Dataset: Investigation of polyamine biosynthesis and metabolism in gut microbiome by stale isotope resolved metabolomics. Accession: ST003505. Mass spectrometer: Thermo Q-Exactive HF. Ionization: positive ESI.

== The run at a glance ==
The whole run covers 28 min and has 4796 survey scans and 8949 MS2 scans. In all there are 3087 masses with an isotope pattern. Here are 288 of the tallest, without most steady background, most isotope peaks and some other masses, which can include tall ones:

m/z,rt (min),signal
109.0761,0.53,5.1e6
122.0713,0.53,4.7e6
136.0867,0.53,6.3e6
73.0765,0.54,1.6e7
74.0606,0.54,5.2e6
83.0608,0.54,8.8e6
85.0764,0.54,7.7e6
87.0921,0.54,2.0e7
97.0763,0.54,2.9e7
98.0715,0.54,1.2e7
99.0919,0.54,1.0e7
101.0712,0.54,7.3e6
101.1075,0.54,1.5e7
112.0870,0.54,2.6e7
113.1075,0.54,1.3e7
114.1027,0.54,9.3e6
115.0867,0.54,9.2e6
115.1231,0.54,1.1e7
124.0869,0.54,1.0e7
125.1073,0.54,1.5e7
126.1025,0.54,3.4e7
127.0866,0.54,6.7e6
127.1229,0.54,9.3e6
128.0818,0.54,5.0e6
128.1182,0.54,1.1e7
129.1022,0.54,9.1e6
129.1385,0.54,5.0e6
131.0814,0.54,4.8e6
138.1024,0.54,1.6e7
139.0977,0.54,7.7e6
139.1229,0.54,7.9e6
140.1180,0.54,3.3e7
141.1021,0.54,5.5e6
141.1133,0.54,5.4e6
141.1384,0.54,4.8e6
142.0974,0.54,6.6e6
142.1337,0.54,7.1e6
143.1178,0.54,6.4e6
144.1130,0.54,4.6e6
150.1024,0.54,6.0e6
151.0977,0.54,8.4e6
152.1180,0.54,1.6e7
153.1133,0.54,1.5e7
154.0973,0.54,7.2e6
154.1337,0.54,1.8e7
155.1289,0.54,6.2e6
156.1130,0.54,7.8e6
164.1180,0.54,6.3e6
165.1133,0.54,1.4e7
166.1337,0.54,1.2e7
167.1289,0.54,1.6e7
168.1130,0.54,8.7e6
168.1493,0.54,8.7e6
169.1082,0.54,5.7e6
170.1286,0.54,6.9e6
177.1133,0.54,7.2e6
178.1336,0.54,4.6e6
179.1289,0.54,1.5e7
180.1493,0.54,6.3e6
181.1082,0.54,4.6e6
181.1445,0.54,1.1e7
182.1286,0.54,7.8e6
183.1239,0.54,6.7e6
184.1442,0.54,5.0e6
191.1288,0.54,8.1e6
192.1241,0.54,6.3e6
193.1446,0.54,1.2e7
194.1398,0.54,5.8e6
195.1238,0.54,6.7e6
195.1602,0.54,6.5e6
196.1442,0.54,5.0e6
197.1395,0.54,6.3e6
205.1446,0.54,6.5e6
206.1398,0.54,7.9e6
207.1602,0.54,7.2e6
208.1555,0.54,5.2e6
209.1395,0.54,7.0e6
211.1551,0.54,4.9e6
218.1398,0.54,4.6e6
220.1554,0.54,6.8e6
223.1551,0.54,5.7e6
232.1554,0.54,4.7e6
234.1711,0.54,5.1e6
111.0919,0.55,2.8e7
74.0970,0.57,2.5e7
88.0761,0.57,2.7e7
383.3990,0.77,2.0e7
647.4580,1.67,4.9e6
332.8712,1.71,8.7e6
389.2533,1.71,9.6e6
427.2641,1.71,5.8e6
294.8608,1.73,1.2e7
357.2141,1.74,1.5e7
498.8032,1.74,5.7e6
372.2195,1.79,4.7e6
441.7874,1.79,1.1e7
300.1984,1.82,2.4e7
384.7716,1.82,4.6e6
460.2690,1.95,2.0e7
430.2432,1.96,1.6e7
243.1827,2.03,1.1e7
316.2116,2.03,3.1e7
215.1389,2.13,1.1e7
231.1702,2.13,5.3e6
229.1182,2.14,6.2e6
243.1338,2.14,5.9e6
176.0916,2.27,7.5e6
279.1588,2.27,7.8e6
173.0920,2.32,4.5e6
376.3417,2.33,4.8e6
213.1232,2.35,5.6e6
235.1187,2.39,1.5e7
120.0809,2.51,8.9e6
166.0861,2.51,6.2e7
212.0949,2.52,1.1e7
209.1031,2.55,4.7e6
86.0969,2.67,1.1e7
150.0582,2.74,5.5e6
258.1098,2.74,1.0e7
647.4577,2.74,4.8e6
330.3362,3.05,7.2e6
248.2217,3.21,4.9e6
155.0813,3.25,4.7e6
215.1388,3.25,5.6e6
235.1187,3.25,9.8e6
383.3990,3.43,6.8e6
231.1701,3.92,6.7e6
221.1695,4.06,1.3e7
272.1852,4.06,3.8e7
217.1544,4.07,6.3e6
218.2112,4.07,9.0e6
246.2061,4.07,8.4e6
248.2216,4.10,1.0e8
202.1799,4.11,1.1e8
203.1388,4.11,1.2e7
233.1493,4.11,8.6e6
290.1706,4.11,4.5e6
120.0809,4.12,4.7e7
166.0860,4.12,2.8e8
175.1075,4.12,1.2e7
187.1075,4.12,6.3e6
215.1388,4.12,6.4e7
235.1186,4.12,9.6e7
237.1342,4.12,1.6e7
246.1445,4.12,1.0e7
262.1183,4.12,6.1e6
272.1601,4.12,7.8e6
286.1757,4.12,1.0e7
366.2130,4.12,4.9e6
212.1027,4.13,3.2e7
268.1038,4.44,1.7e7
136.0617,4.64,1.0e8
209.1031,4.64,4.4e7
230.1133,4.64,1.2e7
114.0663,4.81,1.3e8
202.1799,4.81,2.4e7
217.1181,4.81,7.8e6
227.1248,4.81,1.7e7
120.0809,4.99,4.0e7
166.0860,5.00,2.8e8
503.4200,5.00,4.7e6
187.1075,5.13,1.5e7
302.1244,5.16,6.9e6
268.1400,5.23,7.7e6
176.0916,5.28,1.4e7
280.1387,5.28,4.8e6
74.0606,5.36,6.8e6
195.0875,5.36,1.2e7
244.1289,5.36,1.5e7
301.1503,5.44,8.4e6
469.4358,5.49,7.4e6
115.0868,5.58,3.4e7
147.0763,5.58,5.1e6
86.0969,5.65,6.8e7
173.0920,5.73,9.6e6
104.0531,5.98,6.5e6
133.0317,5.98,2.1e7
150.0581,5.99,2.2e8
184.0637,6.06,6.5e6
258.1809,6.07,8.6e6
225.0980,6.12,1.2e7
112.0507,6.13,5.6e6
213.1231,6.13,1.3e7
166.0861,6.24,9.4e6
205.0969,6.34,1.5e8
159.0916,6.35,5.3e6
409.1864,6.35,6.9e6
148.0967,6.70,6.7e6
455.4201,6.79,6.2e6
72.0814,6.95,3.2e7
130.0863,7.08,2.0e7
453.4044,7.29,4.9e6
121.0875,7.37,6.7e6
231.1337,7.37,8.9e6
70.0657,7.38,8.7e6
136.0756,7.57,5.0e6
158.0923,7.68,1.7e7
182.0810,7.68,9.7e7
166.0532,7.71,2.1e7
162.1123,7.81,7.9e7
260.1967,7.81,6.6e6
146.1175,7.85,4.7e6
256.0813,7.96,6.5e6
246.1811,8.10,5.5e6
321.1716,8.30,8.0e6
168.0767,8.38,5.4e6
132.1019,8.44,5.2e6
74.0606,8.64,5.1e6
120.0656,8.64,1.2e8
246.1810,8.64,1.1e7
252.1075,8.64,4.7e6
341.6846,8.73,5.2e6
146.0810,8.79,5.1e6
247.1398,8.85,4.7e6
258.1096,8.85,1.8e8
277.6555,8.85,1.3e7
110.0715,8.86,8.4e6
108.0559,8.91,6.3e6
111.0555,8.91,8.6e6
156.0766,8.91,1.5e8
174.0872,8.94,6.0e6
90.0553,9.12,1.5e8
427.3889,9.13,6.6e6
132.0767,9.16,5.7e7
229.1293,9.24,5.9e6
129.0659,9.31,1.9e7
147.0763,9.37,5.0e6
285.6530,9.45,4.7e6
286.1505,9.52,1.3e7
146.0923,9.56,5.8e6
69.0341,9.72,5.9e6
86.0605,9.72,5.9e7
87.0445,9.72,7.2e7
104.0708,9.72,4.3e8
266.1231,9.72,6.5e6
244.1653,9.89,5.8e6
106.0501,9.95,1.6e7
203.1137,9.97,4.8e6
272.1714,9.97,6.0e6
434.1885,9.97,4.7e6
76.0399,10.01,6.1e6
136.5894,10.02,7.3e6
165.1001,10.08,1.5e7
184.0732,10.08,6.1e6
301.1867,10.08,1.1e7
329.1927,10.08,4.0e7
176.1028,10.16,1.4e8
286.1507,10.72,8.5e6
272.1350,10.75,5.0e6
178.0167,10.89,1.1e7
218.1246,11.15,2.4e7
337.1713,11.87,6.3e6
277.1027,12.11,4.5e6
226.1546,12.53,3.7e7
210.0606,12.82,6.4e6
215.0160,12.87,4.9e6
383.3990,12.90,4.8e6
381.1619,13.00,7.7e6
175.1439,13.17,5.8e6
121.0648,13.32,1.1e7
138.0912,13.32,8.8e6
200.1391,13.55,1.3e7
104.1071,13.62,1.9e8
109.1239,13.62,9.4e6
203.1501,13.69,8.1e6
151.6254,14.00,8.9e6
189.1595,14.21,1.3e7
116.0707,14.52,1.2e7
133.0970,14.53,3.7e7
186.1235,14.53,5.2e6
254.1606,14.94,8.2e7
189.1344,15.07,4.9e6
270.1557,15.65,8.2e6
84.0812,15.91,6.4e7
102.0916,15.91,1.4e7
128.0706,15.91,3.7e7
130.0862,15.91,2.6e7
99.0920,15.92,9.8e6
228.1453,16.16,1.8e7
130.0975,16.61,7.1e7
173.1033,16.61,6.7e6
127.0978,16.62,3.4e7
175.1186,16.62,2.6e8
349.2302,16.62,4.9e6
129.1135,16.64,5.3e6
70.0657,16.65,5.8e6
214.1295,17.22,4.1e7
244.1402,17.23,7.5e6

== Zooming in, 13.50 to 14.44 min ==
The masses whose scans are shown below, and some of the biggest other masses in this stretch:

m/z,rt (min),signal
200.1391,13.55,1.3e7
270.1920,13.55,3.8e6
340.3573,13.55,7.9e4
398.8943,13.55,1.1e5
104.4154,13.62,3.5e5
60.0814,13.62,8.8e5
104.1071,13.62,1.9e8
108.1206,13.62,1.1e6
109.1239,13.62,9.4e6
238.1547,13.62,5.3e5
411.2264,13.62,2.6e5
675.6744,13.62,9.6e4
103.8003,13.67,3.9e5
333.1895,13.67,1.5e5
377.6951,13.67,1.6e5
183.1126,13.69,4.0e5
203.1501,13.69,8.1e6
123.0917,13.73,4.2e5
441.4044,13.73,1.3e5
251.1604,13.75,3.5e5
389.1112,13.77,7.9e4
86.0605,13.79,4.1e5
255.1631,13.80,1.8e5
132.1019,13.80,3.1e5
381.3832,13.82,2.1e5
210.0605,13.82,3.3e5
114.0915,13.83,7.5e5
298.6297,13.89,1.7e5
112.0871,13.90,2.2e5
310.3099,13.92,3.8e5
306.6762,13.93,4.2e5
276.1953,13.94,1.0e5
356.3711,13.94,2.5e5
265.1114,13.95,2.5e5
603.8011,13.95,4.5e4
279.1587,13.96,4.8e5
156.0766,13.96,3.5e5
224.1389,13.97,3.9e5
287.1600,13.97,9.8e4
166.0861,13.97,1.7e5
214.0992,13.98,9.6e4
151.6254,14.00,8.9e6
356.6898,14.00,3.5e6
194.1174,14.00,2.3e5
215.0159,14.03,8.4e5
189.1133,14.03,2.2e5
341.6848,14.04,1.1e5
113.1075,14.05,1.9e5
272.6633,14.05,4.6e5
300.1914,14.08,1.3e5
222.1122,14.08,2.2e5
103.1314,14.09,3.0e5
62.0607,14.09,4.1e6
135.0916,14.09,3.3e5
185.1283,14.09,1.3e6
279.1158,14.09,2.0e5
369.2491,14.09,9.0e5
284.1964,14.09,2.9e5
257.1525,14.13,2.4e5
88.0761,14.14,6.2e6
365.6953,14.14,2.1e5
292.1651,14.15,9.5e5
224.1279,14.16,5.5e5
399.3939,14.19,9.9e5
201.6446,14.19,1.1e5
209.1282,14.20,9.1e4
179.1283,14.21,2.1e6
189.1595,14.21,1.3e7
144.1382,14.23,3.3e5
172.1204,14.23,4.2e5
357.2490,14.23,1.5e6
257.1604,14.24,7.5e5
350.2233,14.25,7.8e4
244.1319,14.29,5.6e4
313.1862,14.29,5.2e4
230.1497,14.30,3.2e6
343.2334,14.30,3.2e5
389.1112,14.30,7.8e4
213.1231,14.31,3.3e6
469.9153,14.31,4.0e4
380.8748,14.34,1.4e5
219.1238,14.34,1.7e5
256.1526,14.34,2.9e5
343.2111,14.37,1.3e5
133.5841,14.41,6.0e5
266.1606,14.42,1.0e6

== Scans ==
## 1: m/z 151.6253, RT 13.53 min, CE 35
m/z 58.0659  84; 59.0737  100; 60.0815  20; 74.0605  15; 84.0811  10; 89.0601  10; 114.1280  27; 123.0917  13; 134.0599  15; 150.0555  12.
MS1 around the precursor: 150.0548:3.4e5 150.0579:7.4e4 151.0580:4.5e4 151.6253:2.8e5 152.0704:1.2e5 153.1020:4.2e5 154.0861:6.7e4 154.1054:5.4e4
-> No annotation.

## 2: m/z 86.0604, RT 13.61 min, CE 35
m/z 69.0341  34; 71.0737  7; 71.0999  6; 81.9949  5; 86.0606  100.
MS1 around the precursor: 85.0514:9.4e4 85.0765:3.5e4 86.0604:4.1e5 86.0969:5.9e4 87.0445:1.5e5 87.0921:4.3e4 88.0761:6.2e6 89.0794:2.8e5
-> Ion formula probably C4H8NO+.
Peak formulas, by exact mass: 69.0341: C4H5O+; 86.0606: C4H8NO+ (precursor)

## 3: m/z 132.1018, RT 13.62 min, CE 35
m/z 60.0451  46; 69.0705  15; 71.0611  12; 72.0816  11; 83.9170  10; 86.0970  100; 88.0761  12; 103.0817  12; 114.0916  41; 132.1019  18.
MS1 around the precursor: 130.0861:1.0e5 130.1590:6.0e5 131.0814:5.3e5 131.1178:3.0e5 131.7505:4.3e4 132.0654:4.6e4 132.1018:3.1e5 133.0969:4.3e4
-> Likely formula C6H13NO2 ([M+H]+, ion C6H14NO2+).
Peak formulas, by exact mass: 60.0451: C2H6NO+; 69.0705: C5H9+; 72.0816: C4H10N+; 86.0970: C5H12N+; 88.0761: C4H10NO+; 114.0916: C6H12NO+; 132.1019: C6H14NO2+ (precursor)
Possible structures for C6H13NO2 [M+H]+ (probability): 0.15 N-(1-hydroxybutyl)acetamide, CCCC(O)NC(C)=O; 0.03 Leucine, CC(C)CC(N)C(=O)O; 0.82 none of these

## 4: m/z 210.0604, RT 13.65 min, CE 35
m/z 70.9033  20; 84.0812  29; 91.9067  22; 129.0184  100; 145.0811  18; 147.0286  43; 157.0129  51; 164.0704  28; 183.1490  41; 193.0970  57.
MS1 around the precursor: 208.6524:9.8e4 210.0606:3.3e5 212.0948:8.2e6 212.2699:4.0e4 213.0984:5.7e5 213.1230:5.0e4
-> Composition C6H12NO7+; not identified further.
Peak formulas, by exact mass: 129.0184: C5H5O4+; 147.0286: C5H7O5+; 157.0129: C6H5O5+

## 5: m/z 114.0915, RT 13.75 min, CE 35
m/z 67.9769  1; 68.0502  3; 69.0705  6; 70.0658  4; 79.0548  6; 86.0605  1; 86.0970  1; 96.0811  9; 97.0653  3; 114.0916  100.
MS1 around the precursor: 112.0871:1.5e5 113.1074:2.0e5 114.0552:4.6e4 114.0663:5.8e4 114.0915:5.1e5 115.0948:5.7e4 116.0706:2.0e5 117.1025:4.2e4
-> Composition C6H12NO+; not identified further.
Peak formulas, by exact mass: 68.0502: C4H6N+; 69.0705: C5H9+; 70.0658: C4H8N+; 79.0548: C6H7+; 86.0605: C4H8NO+; 86.0970: C5H12N+; 96.0811: C6H10N+; 97.0653: C6H9O+; 114.0916: C6H12NO+ (precursor)

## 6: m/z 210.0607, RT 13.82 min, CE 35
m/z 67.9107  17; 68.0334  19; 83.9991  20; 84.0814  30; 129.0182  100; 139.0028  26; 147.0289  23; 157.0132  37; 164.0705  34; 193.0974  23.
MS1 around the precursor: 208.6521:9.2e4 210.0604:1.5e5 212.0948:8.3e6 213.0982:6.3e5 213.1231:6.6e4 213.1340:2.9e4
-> Composition C6H12NO7+; not identified further.
Peak formulas, by exact mass: 129.0182: C5H5O4+; 147.0289: C5H7O5+; 157.0132: C6H5O5+

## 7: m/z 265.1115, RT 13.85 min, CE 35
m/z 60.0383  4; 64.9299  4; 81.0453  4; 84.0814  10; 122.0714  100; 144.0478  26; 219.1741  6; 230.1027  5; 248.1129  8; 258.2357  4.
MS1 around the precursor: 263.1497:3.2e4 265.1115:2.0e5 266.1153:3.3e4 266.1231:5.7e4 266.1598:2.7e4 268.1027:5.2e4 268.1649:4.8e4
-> Composition C12H17N4OS+; not identified further.
Peak formulas, by exact mass: 81.0453: C4H5N2+; 84.0814: C5H10N+; 122.0714: C6H8N3+; 144.0478: C6H10NOS+

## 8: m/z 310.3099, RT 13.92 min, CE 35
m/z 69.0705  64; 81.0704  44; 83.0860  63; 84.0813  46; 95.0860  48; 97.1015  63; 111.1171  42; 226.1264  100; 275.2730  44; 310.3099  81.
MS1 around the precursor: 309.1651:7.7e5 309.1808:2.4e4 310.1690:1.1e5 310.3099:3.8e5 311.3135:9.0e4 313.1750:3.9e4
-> Composition C20H40NO+; not identified further.
Peak formulas, by exact mass: 69.0705: C5H9+; 81.0704: C6H9+; 83.0860: C6H11+; 84.0813: C5H10N+; 95.0860: C7H11+; 97.1015: C7H13+; 111.1171: C8H15+; 275.2730: C20H35+; 310.3099: C20H40NO+ (precursor)

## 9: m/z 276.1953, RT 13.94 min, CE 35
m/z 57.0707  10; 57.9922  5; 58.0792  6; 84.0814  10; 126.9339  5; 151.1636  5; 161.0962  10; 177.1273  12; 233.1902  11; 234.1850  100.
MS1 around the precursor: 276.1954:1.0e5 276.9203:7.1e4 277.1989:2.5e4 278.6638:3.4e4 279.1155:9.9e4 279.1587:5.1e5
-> Composition C17H26NO2+; not identified further.
Peak formulas, by exact mass: 57.0707: C4H9+; 57.9922: CNO2+; 84.0814: C5H10N+; 161.0962: C11H13O+; 177.1273: C12H17O+; 233.1902: C16H25O+; 234.1850: C15H24NO+
Possible structures for C17H25NO2 [M+H]+ (probability): 0.10 CC(C)(C)c1cc(C2CC(=O)N2)cc(C(C)(C)C)c1O (in silico); 0.03 3-(3,5-ditert-butyl-2-hydroxyphenyl)prop-2-enamide, CC(C)(C)c1cc(C=CC(N)=O)c(O)c(C(C)(C)C)c1; 0.87 none of these

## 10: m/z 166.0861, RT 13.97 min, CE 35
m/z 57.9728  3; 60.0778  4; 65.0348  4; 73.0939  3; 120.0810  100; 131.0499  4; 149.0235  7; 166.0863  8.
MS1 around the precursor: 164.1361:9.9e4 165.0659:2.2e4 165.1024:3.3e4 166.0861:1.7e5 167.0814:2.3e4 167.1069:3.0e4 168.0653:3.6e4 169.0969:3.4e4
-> Likely formula C9H11NO2 ([M+H]+, ion C9H12NO2+).
Peak formulas, by exact mass: 120.0810: C8H10N+; 166.0863: C9H12NO2+ (precursor)
Possible structures for C9H11NO2 [M+H]+ (probability): 0.45 Phenylalanine, NC(Cc1ccccc1)C(=O)O; 0.55 none of these

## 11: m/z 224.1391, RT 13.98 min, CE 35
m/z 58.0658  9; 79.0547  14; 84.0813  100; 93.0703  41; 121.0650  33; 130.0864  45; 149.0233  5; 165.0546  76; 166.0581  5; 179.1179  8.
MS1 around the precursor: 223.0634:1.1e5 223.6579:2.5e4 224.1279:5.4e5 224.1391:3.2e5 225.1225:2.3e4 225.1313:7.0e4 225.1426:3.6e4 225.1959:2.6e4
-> Composition C11H18N3O2+; not identified further. Another ion of the same compound would help confirm this.
Peak formulas, by exact mass: 58.0658: C3H8N+; 79.0547: C6H7+; 84.0813: C5H10N+; 93.0703: C7H9+; 121.0650: C8H9O+; 130.0864: C6H12NO2+; 179.1179: C10H15N2O+

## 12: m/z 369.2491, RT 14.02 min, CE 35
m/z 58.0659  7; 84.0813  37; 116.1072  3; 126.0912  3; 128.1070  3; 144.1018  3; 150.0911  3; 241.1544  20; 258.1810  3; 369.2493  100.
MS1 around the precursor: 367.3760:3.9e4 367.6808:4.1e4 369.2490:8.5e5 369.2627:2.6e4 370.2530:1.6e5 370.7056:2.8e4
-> Ion formula probably C18H33N4O4+.
Peak formulas, by exact mass: 58.0659: C3H8N+; 84.0813: C5H10N+; 116.1072: C6H14NO+; 126.0912: C7H12NO+; 128.1070: C7H14NO+; 144.1018: C7H14NO2+; 150.0911: C9H12NO+; 241.1544: C12H21N2O3+; 258.1810: C12H24N3O3+; 369.2493: C18H33N4O4+ (precursor)

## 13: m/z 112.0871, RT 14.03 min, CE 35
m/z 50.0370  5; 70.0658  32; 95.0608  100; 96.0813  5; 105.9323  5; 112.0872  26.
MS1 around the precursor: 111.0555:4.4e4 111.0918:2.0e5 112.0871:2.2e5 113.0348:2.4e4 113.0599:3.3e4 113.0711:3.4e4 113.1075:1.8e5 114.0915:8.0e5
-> Likely formula C5H9N3 ([M+H]+, ion C5H10N3+).
Peak formulas, by exact mass: 70.0658: C4H8N+; 95.0608: C5H7N2+; 112.0872: C5H10N3+ (precursor)
Possible structures for C5H9N3 [M+H]+ (probability): 0.40 Histamine, NCCc1c[nH]cn1; 0.60 none of these

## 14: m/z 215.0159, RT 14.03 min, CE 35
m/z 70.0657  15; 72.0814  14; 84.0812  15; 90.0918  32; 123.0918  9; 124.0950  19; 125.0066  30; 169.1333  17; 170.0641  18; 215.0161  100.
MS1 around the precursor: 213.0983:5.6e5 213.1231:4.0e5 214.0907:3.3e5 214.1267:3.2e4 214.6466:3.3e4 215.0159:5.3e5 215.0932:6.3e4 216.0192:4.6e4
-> Unassigned.

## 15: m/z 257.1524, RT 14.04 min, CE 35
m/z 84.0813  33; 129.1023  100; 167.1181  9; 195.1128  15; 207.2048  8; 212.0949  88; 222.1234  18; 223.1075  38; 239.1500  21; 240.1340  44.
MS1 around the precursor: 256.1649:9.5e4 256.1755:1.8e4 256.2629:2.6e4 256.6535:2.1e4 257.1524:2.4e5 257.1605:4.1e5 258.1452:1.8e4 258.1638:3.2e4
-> Mass differences fit C2H7N to 212.0949. By mass alone: 84.0813 C5H10N+. Often a marker: 84.0813 (lysine or pipecolate immonium); isomers are possible. The spectrum may be mixed.

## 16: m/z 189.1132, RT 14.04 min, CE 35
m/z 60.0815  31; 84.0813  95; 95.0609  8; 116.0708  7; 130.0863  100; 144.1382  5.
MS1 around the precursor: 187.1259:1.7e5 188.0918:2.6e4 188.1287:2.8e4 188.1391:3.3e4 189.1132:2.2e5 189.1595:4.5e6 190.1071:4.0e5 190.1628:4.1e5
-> By mass alone: 95.0609 C5H7N2+, 84.0813 C5H10N+, 60.0815 C3H10N+. Often a marker: 84.0813 (lysine or pipecolate immonium); isomers are possible. The spectrum may be mixed.

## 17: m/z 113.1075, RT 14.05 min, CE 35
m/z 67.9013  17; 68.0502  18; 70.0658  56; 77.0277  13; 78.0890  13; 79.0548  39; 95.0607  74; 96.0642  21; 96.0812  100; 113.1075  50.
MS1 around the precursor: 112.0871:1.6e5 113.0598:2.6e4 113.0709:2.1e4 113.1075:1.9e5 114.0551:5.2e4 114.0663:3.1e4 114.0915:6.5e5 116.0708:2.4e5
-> Ion formula probably C6H13N2+.

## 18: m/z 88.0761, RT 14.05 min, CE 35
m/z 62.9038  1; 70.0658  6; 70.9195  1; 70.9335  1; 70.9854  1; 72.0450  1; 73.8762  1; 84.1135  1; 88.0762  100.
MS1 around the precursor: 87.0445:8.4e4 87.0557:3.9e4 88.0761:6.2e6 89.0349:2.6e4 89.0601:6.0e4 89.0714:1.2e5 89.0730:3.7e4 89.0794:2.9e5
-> Mass differences fit H2O to 70.0658. By mass alone: 72.0450 C3H6NO+, 70.0658 C4H8N+. Often a marker: 70.0658 (proline immonium); isomers are possible.

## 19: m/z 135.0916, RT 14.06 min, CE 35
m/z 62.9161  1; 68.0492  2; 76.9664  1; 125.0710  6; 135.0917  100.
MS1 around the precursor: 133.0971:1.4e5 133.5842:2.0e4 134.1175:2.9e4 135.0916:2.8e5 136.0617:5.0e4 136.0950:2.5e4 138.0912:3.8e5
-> Ion formula probably C8H11N2+. Another ion of the same compound would help confirm this.

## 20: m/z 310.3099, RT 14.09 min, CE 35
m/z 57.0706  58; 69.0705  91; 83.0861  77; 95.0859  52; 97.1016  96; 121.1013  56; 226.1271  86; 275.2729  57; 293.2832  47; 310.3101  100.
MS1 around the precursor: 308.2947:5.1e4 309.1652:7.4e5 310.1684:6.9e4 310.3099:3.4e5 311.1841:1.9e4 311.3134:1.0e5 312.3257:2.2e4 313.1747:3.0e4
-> Composition C20H40NO+; not identified further.
Peak formulas, by exact mass: 57.0706: C4H9+; 69.0705: C5H9+; 83.0861: C6H11+; 95.0859: C7H11+; 97.1016: C7H13+; 121.1013: C9H13+; 275.2729: C20H35+; 310.3101: C20H40NO+ (precursor)

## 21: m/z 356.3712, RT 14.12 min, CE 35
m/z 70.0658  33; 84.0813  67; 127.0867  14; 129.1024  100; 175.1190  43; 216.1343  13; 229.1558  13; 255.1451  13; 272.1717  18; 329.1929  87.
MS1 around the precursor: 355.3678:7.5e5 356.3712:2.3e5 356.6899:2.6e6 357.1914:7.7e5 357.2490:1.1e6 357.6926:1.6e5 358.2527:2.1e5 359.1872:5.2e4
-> Composition C22H47N2O+; not identified further. The selected precursor is its M+1 isotope peak. The spectrum may be mixed.

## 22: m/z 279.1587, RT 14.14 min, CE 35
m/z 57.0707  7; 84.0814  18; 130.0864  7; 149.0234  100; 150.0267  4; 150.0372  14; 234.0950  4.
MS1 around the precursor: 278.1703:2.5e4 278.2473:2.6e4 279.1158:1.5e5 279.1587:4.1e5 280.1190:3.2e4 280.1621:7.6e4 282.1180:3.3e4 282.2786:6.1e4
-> By mass alone: 130.0864 C6H12NO2+, 84.0814 C5H10N+, 57.0707 C4H9+. Often a marker: 84.0814 (lysine or pipecolate immonium); isomers are possible.

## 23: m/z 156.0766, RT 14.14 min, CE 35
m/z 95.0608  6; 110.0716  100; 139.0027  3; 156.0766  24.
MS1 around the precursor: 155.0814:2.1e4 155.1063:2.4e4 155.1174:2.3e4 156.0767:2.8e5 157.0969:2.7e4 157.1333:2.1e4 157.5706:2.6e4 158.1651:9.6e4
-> Tentatively histidine, NC(Cc1c[nH]cn1)C(=O)O (C6H9N3O2, [M+H]+).
Peak formulas, by exact mass: 95.0608: C5H7N2+; 110.0716: C5H8N3+; 156.0766: C6H10N3O2+ (precursor)
Possible structures for C6H9N3O2 [M+H]+ (probability): 0.56 histidine, NC(Cc1c[nH]cn1)C(=O)O; 0.44 none of these

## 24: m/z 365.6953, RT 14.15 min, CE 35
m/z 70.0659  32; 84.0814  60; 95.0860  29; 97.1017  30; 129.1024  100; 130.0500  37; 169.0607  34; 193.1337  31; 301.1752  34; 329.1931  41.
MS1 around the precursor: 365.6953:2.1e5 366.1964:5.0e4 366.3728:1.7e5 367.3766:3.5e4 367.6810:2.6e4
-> By mass alone: 130.0500 C5H8NO3+, 129.1024 C6H13N2O+, 97.1017 C7H13+, 95.0860 C7H11+, 84.0814 C5H10N+, 70.0659 C4H8N+. Often a marker: 84.0814 (lysine or pipecolate immonium), 70.0659 (proline immonium); isomers are possible. The spectrum may be mixed.

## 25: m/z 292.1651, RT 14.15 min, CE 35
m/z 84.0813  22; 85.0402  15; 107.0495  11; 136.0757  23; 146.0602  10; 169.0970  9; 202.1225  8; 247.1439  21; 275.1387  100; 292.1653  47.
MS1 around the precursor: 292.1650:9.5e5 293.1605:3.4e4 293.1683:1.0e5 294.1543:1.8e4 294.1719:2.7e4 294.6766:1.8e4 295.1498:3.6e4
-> Likely formula C15H21N3O3 ([M+H]+, ion C15H22N3O3+). Class: Carboxylic acids and derivatives.
Peak formulas, by exact mass: 84.0813: C5H10N+; 85.0402: C3H5N2O+; 107.0495: C7H7O+; 136.0757: C8H10NO+; 146.0602: C9H8NO+; 169.0970: C8H13N2O2+; 202.1225: C13H16NO+; 247.1439: C14H19N2O2+; 275.1387: C15H19N2O3+; 292.1653: C15H22N3O3+ (precursor)

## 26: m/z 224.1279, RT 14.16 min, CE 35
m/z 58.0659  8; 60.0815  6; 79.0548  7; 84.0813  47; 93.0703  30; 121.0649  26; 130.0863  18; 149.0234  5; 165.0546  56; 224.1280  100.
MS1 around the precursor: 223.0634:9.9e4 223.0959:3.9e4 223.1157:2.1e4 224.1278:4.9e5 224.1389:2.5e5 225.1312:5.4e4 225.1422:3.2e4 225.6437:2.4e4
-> Composition C12H18NO3+; not identified further.
Peak formulas, by exact mass: 58.0659: C3H8N+; 60.0815: C3H10N+; 79.0548: C6H7+; 84.0813: C5H10N+; 93.0703: C7H9+; 121.0649: C8H9O+; 130.0863: C6H12NO2+; 165.0546: C9H9O3+; 224.1280: C12H18NO3+ (precursor)

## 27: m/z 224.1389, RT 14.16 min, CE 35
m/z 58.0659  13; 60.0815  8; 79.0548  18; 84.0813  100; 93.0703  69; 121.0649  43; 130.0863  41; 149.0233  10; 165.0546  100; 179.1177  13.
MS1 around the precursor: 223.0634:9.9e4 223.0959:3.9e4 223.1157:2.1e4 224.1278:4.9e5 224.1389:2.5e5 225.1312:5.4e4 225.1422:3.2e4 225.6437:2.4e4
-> Ion formula probably C11H18N3O2+. Another ion of the same compound would help confirm this. The spectrum may be mixed.
Peak formulas, by exact mass: 58.0659: C3H8N+; 60.0815: C3H10N+; 79.0548: C6H7+; 84.0813: C5H10N+; 93.0703: C7H9+; 121.0649: C8H9O+; 130.0863: C6H12NO2+; 179.1177: C10H15N2O+

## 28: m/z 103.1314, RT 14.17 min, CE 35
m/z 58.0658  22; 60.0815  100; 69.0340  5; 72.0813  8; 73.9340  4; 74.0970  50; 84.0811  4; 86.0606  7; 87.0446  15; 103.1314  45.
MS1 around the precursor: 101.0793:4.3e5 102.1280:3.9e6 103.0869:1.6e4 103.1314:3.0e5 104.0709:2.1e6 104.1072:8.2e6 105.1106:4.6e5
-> Ion formula probably C6H16N+. The selected precursor is its M+1 isotope peak.

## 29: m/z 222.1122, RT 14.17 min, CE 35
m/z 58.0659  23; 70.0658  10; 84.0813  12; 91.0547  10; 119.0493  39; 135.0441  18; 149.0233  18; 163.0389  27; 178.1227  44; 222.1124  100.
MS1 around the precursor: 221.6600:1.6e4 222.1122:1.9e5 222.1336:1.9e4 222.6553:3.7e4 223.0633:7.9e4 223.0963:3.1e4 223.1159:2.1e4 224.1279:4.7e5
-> Composition C12H16NO3+; not identified further.
Peak formulas, by exact mass: 58.0659: C3H8N+; 70.0658: C4H8N+; 84.0813: C5H10N+; 91.0547: C7H7+; 119.0493: C8H7O+; 135.0441: C8H7O2+; 149.0233: C8H5O3+; 163.0389: C9H7O3+; 178.1227: C11H16NO+; 222.1124: C12H16NO3+ (precursor)
Possible structures for C12H16NO3 [M]+ (probability): 0.09 C[N+](C)(C)CC(=O)c1ccc(C(=O)O)cc1 (in silico); 0.07 C[N+](C)(C)C(C(=O)O)C(=O)c1ccccc1 (in silico); 0.84 none of these

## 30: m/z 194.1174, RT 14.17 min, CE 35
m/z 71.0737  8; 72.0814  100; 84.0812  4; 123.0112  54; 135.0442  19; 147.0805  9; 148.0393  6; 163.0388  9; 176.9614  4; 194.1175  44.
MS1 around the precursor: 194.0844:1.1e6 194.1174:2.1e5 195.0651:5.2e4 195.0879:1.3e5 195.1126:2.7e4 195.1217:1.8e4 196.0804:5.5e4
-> Composition C11H16NO2+; not identified further.
Peak formulas, by exact mass: 72.0814: C4H10N+; 84.0812: C5H10N+; 135.0442: C8H7O2+; 147.0805: C10H11O+; 194.1175: C11H16NO2+ (precursor)

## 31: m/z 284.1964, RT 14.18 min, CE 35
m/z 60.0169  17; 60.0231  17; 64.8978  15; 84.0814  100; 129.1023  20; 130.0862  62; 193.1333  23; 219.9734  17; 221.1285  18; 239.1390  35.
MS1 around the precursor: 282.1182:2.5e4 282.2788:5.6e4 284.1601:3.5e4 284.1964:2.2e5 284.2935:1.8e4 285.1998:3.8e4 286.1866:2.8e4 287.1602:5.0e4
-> Mass differences fit C2H7N to 239.1390, C3H9NO2 to 193.1333. Tentative formulas, best first: C14H26N3O3+ 0.87. Top candidate: [M+H]+ of C14H25N3O3. Under C14H26N3O3+: peaks explained: 239.1390 C12H19N2O3+, 221.1285 C12H17N2O2+, 193.1333 C11H17N2O+, 130.0862 C6H12NO2+, 129.1023 C6H13N2O+, 84.0814 C5H10N+.

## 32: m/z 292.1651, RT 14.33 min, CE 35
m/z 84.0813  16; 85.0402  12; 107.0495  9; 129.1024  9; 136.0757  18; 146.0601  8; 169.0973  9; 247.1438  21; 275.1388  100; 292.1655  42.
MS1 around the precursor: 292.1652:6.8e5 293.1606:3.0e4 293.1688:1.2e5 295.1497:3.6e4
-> Likely formula C15H21N3O3 ([M+H]+, ion C15H22N3O3+). Class: Carboxylic acids and derivatives.
Peak formulas, by exact mass: 84.0813: C5H10N+; 85.0402: C3H5N2O+; 107.0495: C7H7O+; 129.1024: C6H13N2O+; 136.0757: C8H10NO+; 146.0601: C9H8NO+; 169.0973: C8H13N2O2+; 247.1438: C14H19N2O2+; 275.1388: C15H19N2O3+; 292.1655: C15H22N3O3+ (precursor)

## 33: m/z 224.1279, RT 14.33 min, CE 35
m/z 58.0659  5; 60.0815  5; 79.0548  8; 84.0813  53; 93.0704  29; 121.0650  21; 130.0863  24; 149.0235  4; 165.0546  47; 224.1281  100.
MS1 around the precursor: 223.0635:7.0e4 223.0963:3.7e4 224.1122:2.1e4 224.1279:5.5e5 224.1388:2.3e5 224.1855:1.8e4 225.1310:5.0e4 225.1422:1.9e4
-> Composition C12H18NO3+; not identified further.
Peak formulas, by exact mass: 58.0659: C3H8N+; 60.0815: C3H10N+; 79.0548: C6H7+; 84.0813: C5H10N+; 93.0704: C7H9+; 121.0650: C8H9O+; 130.0863: C6H12NO2+; 165.0546: C9H9O3+; 224.1281: C12H18NO3+ (precursor)

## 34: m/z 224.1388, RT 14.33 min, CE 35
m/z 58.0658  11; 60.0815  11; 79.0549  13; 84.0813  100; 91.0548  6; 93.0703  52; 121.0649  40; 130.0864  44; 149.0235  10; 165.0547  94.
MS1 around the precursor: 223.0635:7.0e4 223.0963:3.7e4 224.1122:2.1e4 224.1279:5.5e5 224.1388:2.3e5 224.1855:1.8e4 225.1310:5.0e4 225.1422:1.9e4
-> By mass alone: 130.0864 C6H12NO2+, 121.0649 C8H9O+, 93.0703 C7H9+, 91.0548 C7H7+, 84.0813 C5H10N+, 79.0549 C6H7+, 60.0815 C3H10N+, 58.0658 C3H8N+. Often a marker: 84.0813 (lysine or pipecolate immonium); isomers are possible. The spectrum may be mixed.

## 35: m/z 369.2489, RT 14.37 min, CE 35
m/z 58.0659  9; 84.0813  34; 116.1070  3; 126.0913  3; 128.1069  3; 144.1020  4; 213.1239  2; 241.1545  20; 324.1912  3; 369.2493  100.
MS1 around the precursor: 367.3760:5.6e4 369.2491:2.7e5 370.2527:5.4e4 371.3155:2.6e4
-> Ion formula probably C18H33N4O4+.
Peak formulas, by exact mass: 58.0659: C3H8N+; 84.0813: C5H10N+; 116.1070: C6H14NO+; 126.0913: C7H12NO+; 128.1069: C7H14NO+; 144.1020: C7H14NO2+; 213.1239: C10H17N2O3+; 241.1545: C12H21N2O3+; 369.2493: C18H33N4O4+ (precursor)

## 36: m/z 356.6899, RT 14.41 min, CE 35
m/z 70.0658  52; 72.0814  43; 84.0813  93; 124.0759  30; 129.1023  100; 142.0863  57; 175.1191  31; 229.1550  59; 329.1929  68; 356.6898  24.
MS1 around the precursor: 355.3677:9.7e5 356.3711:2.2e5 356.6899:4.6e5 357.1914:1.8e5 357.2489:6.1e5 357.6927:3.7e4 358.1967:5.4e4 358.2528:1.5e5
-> By mass alone: 142.0863 C7H12NO2+, 129.1023 C6H13N2O+, 124.0759 C7H10NO+, 84.0813 C5H10N+, 72.0814 C4H10N+, 70.0658 C4H8N+. Often a marker: 84.0813 (lysine or pipecolate immonium), 70.0658 (proline immonium); isomers are possible. The spectrum may be mixed.

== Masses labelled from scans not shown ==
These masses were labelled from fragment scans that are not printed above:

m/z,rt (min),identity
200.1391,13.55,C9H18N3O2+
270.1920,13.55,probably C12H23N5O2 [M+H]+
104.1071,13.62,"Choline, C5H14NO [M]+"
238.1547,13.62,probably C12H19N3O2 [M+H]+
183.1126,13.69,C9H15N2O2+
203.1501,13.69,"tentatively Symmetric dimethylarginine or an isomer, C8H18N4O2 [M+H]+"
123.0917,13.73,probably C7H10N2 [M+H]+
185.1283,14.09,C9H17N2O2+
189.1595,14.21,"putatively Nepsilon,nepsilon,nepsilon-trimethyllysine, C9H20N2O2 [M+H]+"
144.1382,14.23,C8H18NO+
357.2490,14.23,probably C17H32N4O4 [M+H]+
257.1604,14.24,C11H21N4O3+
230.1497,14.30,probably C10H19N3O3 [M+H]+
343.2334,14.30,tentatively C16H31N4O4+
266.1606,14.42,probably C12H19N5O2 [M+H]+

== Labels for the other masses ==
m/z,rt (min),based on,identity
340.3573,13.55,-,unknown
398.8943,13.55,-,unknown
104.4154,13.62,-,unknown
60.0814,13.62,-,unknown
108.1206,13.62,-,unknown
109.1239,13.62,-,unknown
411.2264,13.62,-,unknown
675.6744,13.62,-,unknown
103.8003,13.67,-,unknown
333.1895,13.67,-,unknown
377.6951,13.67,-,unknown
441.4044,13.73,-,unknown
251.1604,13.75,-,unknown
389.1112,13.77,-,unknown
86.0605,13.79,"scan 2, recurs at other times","tentatively C4H8NO+ (perhaps background, or a peak's tail)"
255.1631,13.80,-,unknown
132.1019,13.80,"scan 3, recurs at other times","probably C6H13NO2 [M+H]+ (perhaps background, or a peak's tail)"
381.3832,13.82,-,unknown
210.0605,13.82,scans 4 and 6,C6H12NO7+
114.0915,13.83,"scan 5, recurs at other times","C6H12NO+ (perhaps background, or a peak's tail)"
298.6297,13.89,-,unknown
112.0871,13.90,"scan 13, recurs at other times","probably C5H9N3 [M+H]+ (perhaps background, or a peak's tail)"
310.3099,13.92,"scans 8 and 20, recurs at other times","C20H40NO+ (perhaps background, or a peak's tail)"
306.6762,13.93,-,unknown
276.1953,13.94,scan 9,C17H26NO2+
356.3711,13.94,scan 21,perhaps an isotope peak of C22H47N2O+
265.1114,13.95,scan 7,C12H17N4OS+
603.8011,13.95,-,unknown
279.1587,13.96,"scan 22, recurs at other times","unknown (perhaps background, or a peak's tail)"
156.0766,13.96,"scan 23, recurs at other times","tentatively histidine, C6H9N3O2 [M+H]+ (perhaps background, or a peak's tail)"
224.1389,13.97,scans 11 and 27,probably C11H18N3O2+
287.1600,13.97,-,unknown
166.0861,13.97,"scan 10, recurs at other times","probably C9H11NO2 [M+H]+ (perhaps background, or a peak's tail)"
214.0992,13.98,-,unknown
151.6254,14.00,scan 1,unknown
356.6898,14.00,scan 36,unknown
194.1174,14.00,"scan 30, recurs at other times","C11H16NO2+ (perhaps background, or a peak's tail)"
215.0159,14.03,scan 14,unknown
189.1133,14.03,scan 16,unknown
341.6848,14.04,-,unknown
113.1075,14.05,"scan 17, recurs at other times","tentatively C6H13N2+ (perhaps background, or a peak's tail)"
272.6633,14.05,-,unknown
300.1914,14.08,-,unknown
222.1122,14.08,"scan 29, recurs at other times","C12H16NO3+ (perhaps background, or a peak's tail)"
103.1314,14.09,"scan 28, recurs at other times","perhaps an isotope peak of C6H16N+ (perhaps background, or a peak's tail)"
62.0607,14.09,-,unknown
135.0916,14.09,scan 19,tentatively C8H11N2+
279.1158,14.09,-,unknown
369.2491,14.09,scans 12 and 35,tentatively C18H33N4O4+
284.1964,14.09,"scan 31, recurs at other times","unknown (perhaps background, or a peak's tail)"
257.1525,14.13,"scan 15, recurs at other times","unknown (perhaps background, or a peak's tail)"
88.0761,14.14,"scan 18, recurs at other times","unknown (perhaps background, or a peak's tail)"
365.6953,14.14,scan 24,unknown
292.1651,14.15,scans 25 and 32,probably C15H21N3O3 [M+H]+
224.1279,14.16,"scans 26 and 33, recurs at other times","C12H18NO3+ (perhaps background, or a peak's tail)"
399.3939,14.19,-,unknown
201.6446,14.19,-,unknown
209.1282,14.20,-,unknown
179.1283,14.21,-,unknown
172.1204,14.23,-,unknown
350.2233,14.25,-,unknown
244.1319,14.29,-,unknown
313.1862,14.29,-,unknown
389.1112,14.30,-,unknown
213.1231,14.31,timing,probably [M+H-NH3]+ of the molecule that gives 230.1497 (C10H19N3O3)
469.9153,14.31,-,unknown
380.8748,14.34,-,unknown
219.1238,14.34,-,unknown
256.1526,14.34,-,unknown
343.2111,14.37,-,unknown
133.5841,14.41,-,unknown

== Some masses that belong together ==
- At 14.30 min, 2 masses probably come from one molecule, C10H19N3O3: 230.1497 [M+H]+ and 213.1231 [M+H-NH3]+.